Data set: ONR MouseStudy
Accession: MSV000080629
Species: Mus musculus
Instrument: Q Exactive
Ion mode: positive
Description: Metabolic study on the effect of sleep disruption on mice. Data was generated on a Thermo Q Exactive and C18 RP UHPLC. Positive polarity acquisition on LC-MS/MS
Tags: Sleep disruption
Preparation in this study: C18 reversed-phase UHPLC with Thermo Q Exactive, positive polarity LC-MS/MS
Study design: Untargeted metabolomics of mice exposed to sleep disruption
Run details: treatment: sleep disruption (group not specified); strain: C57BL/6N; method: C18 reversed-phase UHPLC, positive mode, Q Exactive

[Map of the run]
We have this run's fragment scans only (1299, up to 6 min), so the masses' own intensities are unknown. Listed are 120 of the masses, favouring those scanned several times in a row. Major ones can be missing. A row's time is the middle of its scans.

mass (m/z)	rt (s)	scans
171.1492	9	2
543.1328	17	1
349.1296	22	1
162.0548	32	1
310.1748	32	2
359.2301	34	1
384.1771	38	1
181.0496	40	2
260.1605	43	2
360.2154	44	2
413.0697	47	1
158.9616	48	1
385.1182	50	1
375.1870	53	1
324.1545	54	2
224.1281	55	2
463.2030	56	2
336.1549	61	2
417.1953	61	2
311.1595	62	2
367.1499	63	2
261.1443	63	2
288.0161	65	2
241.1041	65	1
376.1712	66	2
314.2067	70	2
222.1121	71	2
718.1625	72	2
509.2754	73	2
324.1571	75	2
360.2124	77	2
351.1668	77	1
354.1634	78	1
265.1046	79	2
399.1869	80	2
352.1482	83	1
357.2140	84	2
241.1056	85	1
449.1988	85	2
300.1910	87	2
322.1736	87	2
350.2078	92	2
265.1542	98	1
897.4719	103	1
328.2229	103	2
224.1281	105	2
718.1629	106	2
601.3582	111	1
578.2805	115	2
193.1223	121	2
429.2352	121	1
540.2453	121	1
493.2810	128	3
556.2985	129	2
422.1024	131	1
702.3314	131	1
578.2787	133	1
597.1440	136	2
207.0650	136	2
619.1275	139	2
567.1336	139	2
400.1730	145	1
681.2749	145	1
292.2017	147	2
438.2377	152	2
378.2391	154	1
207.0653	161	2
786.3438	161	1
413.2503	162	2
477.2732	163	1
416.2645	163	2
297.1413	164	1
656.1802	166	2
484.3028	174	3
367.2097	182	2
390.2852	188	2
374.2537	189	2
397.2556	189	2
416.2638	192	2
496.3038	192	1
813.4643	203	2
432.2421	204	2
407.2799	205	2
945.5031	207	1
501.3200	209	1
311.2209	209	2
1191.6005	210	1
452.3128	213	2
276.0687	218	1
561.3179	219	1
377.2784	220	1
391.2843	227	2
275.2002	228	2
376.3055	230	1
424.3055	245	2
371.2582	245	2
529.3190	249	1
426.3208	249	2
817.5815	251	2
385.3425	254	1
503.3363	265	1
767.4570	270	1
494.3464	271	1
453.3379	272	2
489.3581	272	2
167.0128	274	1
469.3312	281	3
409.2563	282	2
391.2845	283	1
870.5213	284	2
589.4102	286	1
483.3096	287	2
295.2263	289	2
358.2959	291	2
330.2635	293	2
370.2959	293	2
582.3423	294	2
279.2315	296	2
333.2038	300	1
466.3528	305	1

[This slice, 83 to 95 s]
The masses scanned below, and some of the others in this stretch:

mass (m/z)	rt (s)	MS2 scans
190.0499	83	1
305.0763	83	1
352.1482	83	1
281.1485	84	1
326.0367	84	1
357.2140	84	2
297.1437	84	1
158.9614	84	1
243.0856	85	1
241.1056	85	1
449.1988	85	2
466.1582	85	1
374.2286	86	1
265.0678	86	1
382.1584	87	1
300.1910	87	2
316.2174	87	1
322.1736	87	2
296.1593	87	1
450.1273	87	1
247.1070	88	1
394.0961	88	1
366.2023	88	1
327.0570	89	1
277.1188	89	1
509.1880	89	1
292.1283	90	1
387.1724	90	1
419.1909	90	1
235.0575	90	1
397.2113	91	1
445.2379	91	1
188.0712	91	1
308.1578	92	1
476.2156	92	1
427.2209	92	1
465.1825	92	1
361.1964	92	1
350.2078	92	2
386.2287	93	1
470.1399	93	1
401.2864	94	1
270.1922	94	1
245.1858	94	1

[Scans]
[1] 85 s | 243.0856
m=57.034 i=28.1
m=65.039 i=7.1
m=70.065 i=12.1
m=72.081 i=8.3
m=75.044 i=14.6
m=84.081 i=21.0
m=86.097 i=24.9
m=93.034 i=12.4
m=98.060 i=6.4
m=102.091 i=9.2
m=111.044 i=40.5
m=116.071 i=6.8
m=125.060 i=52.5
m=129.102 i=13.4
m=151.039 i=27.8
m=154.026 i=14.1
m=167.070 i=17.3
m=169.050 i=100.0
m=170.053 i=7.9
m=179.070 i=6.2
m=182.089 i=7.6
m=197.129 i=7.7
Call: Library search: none. Formula: undetermined. Losses from the precursor: C5H8O4 to 111.044. Fragments with one fitting formula: 84.081 C5H10N+, 75.044 C3H7O2+, 72.081 C4H10N+, 70.065 C4H8N+, 65.039 C5H5+, 57.034 C3H5O+. Possible markers: 84.081 (lysine or pipecolate immonium).

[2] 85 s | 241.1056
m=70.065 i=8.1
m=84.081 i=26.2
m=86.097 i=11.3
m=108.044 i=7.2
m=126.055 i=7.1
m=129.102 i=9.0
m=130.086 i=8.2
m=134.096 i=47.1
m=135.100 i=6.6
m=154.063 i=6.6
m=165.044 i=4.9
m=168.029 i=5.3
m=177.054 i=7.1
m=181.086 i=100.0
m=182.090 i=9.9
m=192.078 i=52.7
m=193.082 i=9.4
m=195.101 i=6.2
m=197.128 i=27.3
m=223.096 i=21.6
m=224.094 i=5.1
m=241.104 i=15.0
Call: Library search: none. Formula: undetermined. Losses from the precursor: H2O to 223.096. Fragments with one fitting formula: 134.096 C9H12N+, 86.097 C5H12N+, 84.081 C5H10N+, 70.065 C4H8N+. Possible markers: 84.081 (lysine or pipecolate immonium).

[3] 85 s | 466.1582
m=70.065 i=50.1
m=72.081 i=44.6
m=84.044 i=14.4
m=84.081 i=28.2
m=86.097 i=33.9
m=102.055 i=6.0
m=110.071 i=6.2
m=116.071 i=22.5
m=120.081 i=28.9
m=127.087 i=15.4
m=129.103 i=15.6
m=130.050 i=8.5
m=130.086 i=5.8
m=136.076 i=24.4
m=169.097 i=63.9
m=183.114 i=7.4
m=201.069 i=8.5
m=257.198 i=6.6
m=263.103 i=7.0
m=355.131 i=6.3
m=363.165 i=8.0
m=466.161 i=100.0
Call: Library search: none. Tentative formulas, best first: C17H29N3O10P+, score 0.31. Fragments with one fitting formula: 136.076 C8H10NO+, 130.050 C5H8NO3+, 129.103 C6H13N2O+, 120.081 C8H10N+, 116.071 C5H10NO2+, 102.055 C4H8NO2+, 86.097 C5H12N+, 84.081 C5H10N+, 84.044 C4H6NO+, 72.081 C4H10N+, 70.065 C4H8N+. Possible markers: 136.076 (tyrosine immonium), 120.081 (phenylalanine immonium), 86.097 (leucine or isoleucine immonium).

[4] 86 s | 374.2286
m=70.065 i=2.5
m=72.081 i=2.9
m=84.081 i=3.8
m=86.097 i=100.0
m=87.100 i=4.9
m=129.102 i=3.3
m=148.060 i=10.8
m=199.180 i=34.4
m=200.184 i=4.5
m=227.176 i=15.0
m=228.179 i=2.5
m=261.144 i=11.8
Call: Tentatively Ile-Ile-Glu, CCC(C)C(N)C(=O)NC(C(=O)NC(CCC(=O)O)C(=O)O)C(C)CC or a related isomer (C17H31N3O6, [M+H]+). Estimated probability 0.51.
Fragment ions:
  m/z 86.097 C5H12N+
  m/z 148.060 C5H10NO4+
  m/z 199.180 C11H23N2O+
  m/z 227.176 C12H23N2O2+
  m/z 261.144 C11H21N2O5+
Candidates for C17H31N3O6 [M+H]+, with the chance of each:
  Ile-Ile-Glu, CCC(C)C(N)C(=O)NC(C(=O)NC(CCC(=O)O)C(=O)O)C(C)CC 17%
  Leu-Leu-Glu, CC(C)CC(N)C(=O)NC(CC(C)C)C(=O)NC(CCC(=O)O)C(=O)O 10%
  Ile-Leu-Glu, CCC(C)C(N)C(=O)NC(CC(C)C)C(=O)NC(CCC(=O)O)C(=O)O 7%
  Leu-Ile-Glu, CCC(C)C(NC(=O)C(N)CC(C)C)C(=O)NC(CCC(=O)O)C(=O)O 5%
  other 61%

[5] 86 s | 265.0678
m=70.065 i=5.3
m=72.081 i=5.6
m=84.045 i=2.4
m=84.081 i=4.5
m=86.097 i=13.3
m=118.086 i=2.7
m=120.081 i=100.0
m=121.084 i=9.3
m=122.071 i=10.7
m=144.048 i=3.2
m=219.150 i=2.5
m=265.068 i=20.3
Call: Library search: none. Formula: undetermined. Fragments with one fitting formula: 122.071 C6H8N3+, 86.097 C5H12N+.

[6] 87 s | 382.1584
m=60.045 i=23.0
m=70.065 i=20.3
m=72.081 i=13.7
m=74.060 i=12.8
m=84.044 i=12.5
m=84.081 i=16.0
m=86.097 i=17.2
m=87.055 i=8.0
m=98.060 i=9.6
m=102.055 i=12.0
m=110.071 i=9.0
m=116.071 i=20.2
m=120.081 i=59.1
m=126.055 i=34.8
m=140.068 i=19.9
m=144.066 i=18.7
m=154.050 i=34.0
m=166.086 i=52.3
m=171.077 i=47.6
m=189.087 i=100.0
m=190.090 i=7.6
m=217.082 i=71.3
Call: Likely formula C17H23N3O7 ([M+H]+, ion C17H24N3O7+). Estimated probability 0.98. Class: Polypeptides.
Fragment ions:
  m/z 60.045 C2H6NO+
  m/z 70.065 C4H8N+
  m/z 72.081 C4H10N+
  m/z 74.060 C3H8NO+
  m/z 84.044 C4H6NO+
  m/z 84.081 C5H10N+
  m/z 86.097 C5H12N+
  m/z 87.055 C3H7N2O+
  m/z 98.060 C5H8NO+
  m/z 102.055 C4H8NO2+
  m/z 110.071 C5H8N3+
  m/z 116.071 C5H10NO2+
  m/z 120.081 C8H10N+
  m/z 126.055 C6H8NO2+
  m/z 144.066 C6H10NO3+
  m/z 154.050 C7H8NO3+
  m/z 166.086 C9H12NO2+
  m/z 171.077 C7H11N2O3+
  m/z 189.087 C7H13N2O4+
  m/z 217.082 C8H13N2O5+
Candidates for C17H23N3O7 [M+H]+, with the chance of each:
  Thr-Asp-Phe, CC(O)C(N)C(=O)NC(CC(=O)O)C(=O)NC(Cc1ccccc1)C(=O)O 13%
  Asp-Thr-Phe, CC(O)C(NC(=O)C(N)CC(=O)O)C(=O)NC(Cc1ccccc1)C(=O)O 5%
  other 82%

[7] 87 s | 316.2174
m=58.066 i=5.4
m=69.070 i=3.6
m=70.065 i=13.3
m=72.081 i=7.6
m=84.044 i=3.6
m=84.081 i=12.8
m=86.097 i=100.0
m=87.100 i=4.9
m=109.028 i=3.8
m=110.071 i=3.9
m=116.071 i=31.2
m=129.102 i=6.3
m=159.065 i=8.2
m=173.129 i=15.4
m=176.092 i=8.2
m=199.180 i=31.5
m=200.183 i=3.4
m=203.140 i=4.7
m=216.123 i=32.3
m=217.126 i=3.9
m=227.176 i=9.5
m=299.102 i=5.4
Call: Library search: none. Formula: undetermined. Fragments with one fitting formula: 116.071 C5H10NO2+, 86.097 C5H12N+, 84.081 C5H10N+, 72.081 C4H10N+, 70.065 C4H8N+, 58.066 C3H8N+. Possible markers: 86.097 (leucine or isoleucine immonium).

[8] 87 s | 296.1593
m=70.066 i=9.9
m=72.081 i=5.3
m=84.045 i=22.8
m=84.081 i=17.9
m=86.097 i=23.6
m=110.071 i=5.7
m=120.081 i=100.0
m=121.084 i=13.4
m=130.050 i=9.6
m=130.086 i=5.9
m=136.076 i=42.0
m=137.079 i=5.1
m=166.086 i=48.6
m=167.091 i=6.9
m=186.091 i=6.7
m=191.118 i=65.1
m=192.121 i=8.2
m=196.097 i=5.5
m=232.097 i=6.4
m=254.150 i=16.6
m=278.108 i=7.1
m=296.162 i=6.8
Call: Likely formula C14H18N2O4 ([M+NH4]+, ion C14H22N3O4+). Estimated probability 0.84.
Fragment ions:
  m/z 70.066 C4H8N+
  m/z 72.081 C4H10N+
  m/z 84.045 C4H6NO+
  m/z 84.081 C5H10N+
  m/z 86.097 C5H12N+
  m/z 110.071 C5H8N3+
  m/z 120.081 C8H10N+
  m/z 130.050 C5H8NO3+
  m/z 130.086 C6H12NO2+
  m/z 136.076 C8H10NO+
  m/z 166.086 C9H12NO2+
  m/z 186.091 C12H12NO+
  m/z 191.118 C11H15N2O+
  m/z 196.097 C10H14NO3+
  m/z 232.097 C13H14NO3+
  m/z 254.150 C12H20N3O3+ (C2H2O lost)
  m/z 296.162 precursor
Candidates for C14H18N2O4 [M+NH4]+, with the chance of each:
  2-(2-acetamidopropanoylamino)-3-phenylpropanoic acid, CC(=O)NC(C)C(=O)NC(Cc1ccccc1)C(=O)O 10%
  other 90%

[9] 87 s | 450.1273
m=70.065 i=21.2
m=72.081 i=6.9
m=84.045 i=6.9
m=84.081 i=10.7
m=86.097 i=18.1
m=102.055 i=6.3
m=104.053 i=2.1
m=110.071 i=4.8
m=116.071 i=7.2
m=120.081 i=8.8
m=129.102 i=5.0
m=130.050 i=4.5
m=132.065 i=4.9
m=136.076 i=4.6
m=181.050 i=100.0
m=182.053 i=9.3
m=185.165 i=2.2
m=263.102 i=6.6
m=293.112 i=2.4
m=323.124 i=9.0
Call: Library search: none. Tentative formulas, best first: C16H25N3O10P+, score 0.17. Fragments with one fitting formula: 120.081 C8H10N+, 116.071 C5H10NO2+, 102.055 C4H8NO2+, 86.097 C5H12N+, 84.081 C5H10N+, 84.045 C4H6NO+, 72.081 C4H10N+, 70.065 C4H8N+. Possible markers: 86.097 (leucine or isoleucine immonium), 70.065 (proline immonium).

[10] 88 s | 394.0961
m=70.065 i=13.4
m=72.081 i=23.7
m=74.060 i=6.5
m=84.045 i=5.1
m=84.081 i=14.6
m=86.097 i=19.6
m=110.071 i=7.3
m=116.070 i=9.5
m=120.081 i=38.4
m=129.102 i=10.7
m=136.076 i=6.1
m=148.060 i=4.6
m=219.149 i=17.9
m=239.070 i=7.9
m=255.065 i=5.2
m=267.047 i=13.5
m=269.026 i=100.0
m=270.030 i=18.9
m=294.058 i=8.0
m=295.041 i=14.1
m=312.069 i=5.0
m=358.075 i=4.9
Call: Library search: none. Formula: undetermined. Fragments with one fitting formula: 120.081 C8H10N+, 116.070 C5H10NO2+, 86.097 C5H12N+, 84.081 C5H10N+, 84.045 C4H6NO+, 74.060 C3H8NO+, 72.081 C4H10N+, 70.065 C4H8N+. Possible markers: 120.081 (phenylalanine immonium), 86.097 (leucine or isoleucine immonium).

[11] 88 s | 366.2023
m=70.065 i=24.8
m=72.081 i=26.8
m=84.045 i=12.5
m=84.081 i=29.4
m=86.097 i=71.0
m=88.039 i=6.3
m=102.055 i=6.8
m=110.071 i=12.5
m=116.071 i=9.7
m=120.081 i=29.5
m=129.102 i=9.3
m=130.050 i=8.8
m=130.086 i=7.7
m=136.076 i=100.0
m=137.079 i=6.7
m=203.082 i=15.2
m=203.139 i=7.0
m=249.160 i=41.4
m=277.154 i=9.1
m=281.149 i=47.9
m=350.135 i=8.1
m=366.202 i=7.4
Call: Tentatively Tyr-Ile-Ala, CCC(C)C(NC(=O)C(N)Cc1ccc(O)cc1)C(=O)NC(C)C(=O)O or a related isomer (C18H27N3O5, [M+H]+). Estimated probability 0.51.
Fragment ions:
  m/z 70.065 C4H8N+
  m/z 72.081 C4H10N+
  m/z 84.045 C4H6NO+
  m/z 84.081 C5H10N+
  m/z 86.097 C5H12N+
  m/z 88.039 C3H6NO2+
  m/z 102.055 C4H8NO2+
  m/z 110.071 C5H8N3+
  m/z 116.071 C5H10NO2+
  m/z 120.081 C8H10N+
  m/z 129.102 C6H13N2O+
  m/z 130.050 C5H8NO3+
  m/z 130.086 C6H12NO2+
  m/z 136.076 C8H10NO+
  m/z 203.082 C11H11N2O2+
  m/z 203.139 C9H19N2O3+
  m/z 249.160 C14H21N2O2+
  m/z 277.154 C15H21N2O3+ (C3H7NO2 lost)
  m/z 281.149 C14H21N2O4+ (C4H7NO lost)
  m/z 366.202 precursor

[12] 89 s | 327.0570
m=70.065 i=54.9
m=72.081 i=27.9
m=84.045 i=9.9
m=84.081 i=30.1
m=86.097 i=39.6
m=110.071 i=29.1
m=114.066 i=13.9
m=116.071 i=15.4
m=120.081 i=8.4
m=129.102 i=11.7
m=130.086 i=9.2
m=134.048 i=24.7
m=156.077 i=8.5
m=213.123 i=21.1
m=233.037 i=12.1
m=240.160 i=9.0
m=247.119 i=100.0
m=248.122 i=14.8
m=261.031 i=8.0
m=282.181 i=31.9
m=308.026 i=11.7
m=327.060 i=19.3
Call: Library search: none. Formula: undetermined. Fragments with one fitting formula: 120.081 C8H10N+, 116.071 C5H10NO2+, 86.097 C5H12N+, 84.081 C5H10N+, 84.045 C4H6NO+, 72.081 C4H10N+, 70.065 C4H8N+. Possible markers: 86.097 (leucine or isoleucine immonium), 84.081 (lysine or pipecolate immonium), 70.065 (proline immonium).

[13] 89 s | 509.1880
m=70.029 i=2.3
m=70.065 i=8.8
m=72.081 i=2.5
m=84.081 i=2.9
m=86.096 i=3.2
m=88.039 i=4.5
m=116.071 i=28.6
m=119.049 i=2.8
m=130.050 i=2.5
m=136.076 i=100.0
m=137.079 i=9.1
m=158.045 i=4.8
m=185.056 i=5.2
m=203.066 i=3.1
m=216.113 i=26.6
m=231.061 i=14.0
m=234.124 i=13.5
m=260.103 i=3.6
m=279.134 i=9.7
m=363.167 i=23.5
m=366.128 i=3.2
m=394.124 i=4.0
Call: Likely formula C22H28N4O10 ([M+H]+, ion C22H29N4O10+). Estimated probability 0.96.
Fragment ions:
  m/z 70.065 C4H8N+
  m/z 88.039 C3H6NO2+
  m/z 116.071 C5H10NO2+
  m/z 136.076 C8H10NO+
  m/z 158.045 C6H8NO4+
  m/z 185.056 C7H9N2O4+
  m/z 216.113 C12H14N3O+
  m/z 231.061 C8H11N2O6+
  m/z 234.124 C12H16N3O2+
  m/z 279.134 C14H19N2O4+
Candidates for C22H28N4O10 [M+H]+, with the chance of each:
  NC(CC(=O)O)C(=O)NC(CC(=O)O)C(=O)NC(Cc1ccc(O)cc1)C(=O)N1CCCC1C(=O)O (in silico) 22%
  other 78%

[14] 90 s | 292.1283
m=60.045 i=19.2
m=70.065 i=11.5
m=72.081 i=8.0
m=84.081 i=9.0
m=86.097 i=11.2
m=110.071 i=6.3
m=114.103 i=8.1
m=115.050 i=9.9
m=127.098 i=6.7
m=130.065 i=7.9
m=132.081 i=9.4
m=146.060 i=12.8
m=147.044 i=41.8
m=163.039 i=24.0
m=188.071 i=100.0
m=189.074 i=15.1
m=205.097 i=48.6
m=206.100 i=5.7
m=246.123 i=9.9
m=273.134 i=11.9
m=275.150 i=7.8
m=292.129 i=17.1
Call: Likely NC(CO)C(=O)NC(Cc1c[nH]c2ccccc12)C(=O)O or a close isomer (C14H17N3O4, [M+H]+). Estimated probability 0.73. Class: Carboxylic acids and derivatives.
Fragment ions:
  m/z 60.045 C2H6NO+
  m/z 70.065 C4H8N+
  m/z 72.081 C4H10N+
  m/z 84.081 C5H10N+
  m/z 86.097 C5H12N+
  m/z 110.071 C5H8N3+
  m/z 114.103 C5H12N3+
  m/z 115.050 C4H7N2O2+
  m/z 130.065 C9H8N+
  m/z 132.081 C9H10N+
  m/z 146.060 C9H8NO+
  m/z 147.044 C9H7O2+
  m/z 163.039 C9H7O3+
  m/z 188.071 C11H10NO2+
  m/z 205.097 C11H13N2O2+ (C3H5NO2 lost)
  m/z 246.123 C13H16N3O2+ (CH2O2 lost)
  m/z 292.129 precursor

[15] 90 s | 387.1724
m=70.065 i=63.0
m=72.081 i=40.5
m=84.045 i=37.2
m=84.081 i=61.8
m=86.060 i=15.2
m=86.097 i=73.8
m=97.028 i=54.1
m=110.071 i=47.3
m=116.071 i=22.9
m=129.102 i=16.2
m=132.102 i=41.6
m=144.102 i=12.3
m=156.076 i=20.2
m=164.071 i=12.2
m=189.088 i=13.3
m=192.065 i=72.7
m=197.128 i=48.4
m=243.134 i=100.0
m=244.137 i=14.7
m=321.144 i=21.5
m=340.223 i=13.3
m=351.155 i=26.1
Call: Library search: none. Formula: undetermined. Fragments with one fitting formula: 156.076 C6H10N3O2+, 144.102 C7H14NO2+, 129.102 C6H13N2O+, 116.071 C5H10NO2+, 97.028 C5H5O2+, 86.097 C5H12N+, 86.060 C4H8NO+, 84.081 C5H10N+, 84.045 C4H6NO+, 72.081 C4H10N+, 70.065 C4H8N+. Possible markers: 86.097 (leucine or isoleucine immonium), 84.081 (lysine or pipecolate immonium), 84.045 (glutamate or glutamine fragment).

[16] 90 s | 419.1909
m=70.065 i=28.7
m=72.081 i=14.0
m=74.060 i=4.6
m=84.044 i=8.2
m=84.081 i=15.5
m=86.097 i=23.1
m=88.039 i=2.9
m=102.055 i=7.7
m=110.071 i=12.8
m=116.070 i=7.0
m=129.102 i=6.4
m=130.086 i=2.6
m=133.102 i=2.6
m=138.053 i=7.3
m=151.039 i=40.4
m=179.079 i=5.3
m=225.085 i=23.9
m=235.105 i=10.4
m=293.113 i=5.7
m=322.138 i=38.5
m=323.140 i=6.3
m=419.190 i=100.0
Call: Likely formula C18H28N4O6 ([M+Na]+, ion C18H28N4NaO6+). Estimated probability 0.92. Class: Polypeptides.
Fragment ions:
  m/z 70.065 C4H8N+
  m/z 72.081 C4H10N+
  m/z 74.060 C3H8NO+
  m/z 84.044 C4H6NO+
  m/z 84.081 C5H10N+
  m/z 86.097 C5H12N+
  m/z 88.039 C3H6NO2+
  m/z 102.055 C4H8NO2+
  m/z 110.071 C5H8N3+
  m/z 116.070 C5H10NO2+
  m/z 129.102 C6H13N2O+
  m/z 130.086 C6H12NO2+
  m/z 133.102 C10H13+
  m/z 138.053 C5H9NNaO2+
  m/z 151.039 C8H7O3+
  m/z 179.079 C7H12N2NaO2+
  m/z 225.085 C8H14N2NaO4+
  m/z 293.113 C14H17N2O5+
  m/z 322.138 C13H21N3NaO5+ (C5H7NO lost)
  m/z 419.190 precursor

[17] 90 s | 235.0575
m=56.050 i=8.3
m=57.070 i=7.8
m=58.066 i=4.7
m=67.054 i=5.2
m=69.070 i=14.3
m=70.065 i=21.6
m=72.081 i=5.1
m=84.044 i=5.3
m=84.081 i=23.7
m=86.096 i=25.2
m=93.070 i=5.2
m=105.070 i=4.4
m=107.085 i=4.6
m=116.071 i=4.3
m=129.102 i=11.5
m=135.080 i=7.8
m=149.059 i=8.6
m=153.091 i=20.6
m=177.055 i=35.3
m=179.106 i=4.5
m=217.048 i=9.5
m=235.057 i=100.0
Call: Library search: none. Formula: undetermined. Losses from the precursor: H2O to 217.048. Fragments with one fitting formula: 116.071 C5H10NO2+, 107.085 C8H11+, 105.070 C8H9+, 93.070 C7H9+, 86.096 C5H12N+, 84.081 C5H10N+, 84.044 C4H6NO+, 72.081 C4H10N+, 70.065 C4H8N+, 69.070 C5H9+, 67.054 C5H7+, 57.070 C4H9+. Possible markers: 86.096 (leucine or isoleucine immonium), 84.081 (lysine or pipecolate immonium), 70.065 (proline immonium).

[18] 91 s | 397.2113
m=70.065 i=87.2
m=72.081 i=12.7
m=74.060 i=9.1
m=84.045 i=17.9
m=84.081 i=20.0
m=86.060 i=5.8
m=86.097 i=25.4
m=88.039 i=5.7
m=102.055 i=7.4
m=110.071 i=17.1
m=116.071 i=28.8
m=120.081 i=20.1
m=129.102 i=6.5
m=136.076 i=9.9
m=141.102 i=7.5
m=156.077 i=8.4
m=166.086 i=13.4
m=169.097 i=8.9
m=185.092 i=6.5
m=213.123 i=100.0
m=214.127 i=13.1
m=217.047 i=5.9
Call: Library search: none. Formula: undetermined. Fragments with one fitting formula: 120.081 C8H10N+, 116.071 C5H10NO2+, 102.055 C4H8NO2+, 88.039 C3H6NO2+, 86.097 C5H12N+, 86.060 C4H8NO+, 84.081 C5H10N+, 84.045 C4H6NO+, 74.060 C3H8NO+, 72.081 C4H10N+, 70.065 C4H8N+. Possible markers: 120.081 (phenylalanine immonium), 86.097 (leucine or isoleucine immonium), 84.081 (lysine or pipecolate immonium).

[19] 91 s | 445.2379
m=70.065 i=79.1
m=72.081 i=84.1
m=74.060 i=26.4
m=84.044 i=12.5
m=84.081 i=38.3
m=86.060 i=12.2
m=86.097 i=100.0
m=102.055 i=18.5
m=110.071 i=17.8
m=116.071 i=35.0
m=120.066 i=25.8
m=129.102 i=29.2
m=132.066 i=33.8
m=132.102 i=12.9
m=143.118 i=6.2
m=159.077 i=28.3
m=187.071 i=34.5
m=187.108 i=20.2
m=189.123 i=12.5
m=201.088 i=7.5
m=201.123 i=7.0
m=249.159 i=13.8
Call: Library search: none. Formula: undetermined. Fragments with one fitting formula: 143.118 C7H15N2O+, 132.066 C5H10NO3+, 120.066 C4H10NO3+, 116.071 C5H10NO2+, 102.055 C4H8NO2+, 86.097 C5H12N+, 86.060 C4H8NO+, 84.081 C5H10N+, 84.044 C4H6NO+, 74.060 C3H8NO+, 72.081 C4H10N+, 70.065 C4H8N+. Possible markers: 86.097 (leucine or isoleucine immonium), 84.081 (lysine or pipecolate immonium), 70.065 (proline immonium).

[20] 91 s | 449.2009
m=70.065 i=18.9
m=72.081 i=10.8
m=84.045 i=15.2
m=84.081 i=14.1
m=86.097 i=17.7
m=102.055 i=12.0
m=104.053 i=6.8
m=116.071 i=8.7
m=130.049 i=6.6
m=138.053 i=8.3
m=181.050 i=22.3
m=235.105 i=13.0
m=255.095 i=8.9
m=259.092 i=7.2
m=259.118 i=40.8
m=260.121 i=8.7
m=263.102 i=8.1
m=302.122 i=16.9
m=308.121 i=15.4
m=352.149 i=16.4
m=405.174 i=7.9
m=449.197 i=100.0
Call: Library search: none. Formula: undetermined. Fragments with one fitting formula: 130.049 C5H8NO3+, 116.071 C5H10NO2+, 102.055 C4H8NO2+, 86.097 C5H12N+, 84.081 C5H10N+, 84.045 C4H6NO+, 72.081 C4H10N+, 70.065 C4H8N+. Possible markers: 86.097 (leucine or isoleucine immonium), 84.081 (lysine or pipecolate immonium), 84.045 (glutamate or glutamine fragment).

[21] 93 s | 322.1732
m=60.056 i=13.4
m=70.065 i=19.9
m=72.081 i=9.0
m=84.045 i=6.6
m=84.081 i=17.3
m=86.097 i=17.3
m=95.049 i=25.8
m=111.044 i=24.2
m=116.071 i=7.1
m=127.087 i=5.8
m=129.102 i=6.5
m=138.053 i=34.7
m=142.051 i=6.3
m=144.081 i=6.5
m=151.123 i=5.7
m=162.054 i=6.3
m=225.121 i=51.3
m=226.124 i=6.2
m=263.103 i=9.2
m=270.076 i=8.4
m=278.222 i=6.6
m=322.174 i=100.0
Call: Likely formula C14H25N3O4 ([M+Na]+, ion C14H25N3NaO4+). Estimated probability 0.91.
Fragment ions:
  m/z 70.065 C4H8N+
  m/z 72.081 C4H10N+
  m/z 84.045 C4H6NO+
  m/z 84.081 C5H10N+
  m/z 86.097 C5H12N+
  m/z 95.049 C6H7O+
  m/z 111.044 C6H7O2+
  m/z 116.071 C5H10NO2+
  m/z 127.087 C6H11N2O+
  m/z 129.102 C6H13N2O+
  m/z 138.053 C5H9NNaO2+
  m/z 142.051 C6H8NO3+
  m/z 144.081 C10H10N+
  m/z 151.123 C9H15N2+
  m/z 162.054 C9H8NO2+
  m/z 225.121 C9H18N2NaO3+ (C5H7NO lost)
  m/z 322.174 precursor

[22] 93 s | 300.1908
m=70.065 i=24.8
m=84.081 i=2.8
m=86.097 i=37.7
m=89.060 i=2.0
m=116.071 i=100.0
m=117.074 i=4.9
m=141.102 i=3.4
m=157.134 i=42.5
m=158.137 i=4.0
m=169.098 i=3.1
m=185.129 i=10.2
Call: Elutes with scan 21, and together they fit one molecule, C14H25N3O4, as [M+Na]+ there and [M+H]+ here. Tentatively Ala-Ile-Pro, CCC(C)C(NC(=O)C(C)N)C(=O)N1CCCC1C(=O)O or a related isomer (C14H25N3O4, [M+H]+). Estimated probability 0.50. Class: Carboxylic acids and derivatives.
Fragment ions:
  m/z 70.065 C4H8N+
  m/z 86.097 C5H12N+
  m/z 116.071 C5H10NO2+
  m/z 157.134 C8H17N2O+
  m/z 185.129 C9H17N2O2+

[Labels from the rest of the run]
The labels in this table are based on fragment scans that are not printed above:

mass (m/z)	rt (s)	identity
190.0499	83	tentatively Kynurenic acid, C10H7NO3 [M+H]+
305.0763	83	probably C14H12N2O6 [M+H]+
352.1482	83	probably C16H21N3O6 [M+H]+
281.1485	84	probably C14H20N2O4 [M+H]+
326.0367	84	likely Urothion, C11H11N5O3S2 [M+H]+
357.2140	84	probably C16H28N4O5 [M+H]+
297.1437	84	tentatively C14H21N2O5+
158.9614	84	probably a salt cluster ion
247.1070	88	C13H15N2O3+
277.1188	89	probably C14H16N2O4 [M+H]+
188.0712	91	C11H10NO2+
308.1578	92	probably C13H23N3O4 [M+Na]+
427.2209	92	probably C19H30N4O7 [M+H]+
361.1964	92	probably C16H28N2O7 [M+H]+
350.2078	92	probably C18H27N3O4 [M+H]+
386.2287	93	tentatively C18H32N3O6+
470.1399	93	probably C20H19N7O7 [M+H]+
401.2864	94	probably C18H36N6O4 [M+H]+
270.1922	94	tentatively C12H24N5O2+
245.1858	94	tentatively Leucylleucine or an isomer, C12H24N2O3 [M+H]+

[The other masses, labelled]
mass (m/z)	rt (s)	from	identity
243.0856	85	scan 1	not assigned
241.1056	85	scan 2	not assigned
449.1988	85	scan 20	not assigned
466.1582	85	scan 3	not assigned
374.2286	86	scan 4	tentatively Ile-Ile-Glu or an isomer, C17H31N3O6 [M+H]+
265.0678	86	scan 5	not assigned
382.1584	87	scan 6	probably C17H23N3O7 [M+H]+
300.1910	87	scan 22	tentatively Ala-Ile-Pro or an isomer, C14H25N3O4 [M+H]+
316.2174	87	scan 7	not assigned
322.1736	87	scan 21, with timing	probably [M+Na]+ of the molecule that gives 300.1910 (tentatively Ala-Ile-Pro or an isomer)
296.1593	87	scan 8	probably C14H18N2O4 [M+NH4]+
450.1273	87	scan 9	not assigned
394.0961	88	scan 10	not assigned
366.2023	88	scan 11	tentatively Tyr-Ile-Ala or an isomer, C18H27N3O5 [M+H]+
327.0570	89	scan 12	not assigned
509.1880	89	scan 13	probably C22H28N4O10 [M+H]+
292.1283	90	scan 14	likely NC(CO)C(=O)NC(Cc1c[nH]c2ccccc12)C(=O)O or an isomer, C14H17N3O4 [M+H]+
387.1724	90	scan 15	not assigned
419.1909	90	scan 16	probably C18H28N4O6 [M+Na]+
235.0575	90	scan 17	not assigned
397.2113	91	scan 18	not assigned
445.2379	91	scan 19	not assigned
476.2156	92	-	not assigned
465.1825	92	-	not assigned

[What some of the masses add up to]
- At 87 s, 2 masses probably come from one molecule, tentatively Ala-Ile-Pro or an isomer (C14H25N3O4): 300.1910 [M+H]+ and 322.1736 [M+Na]+.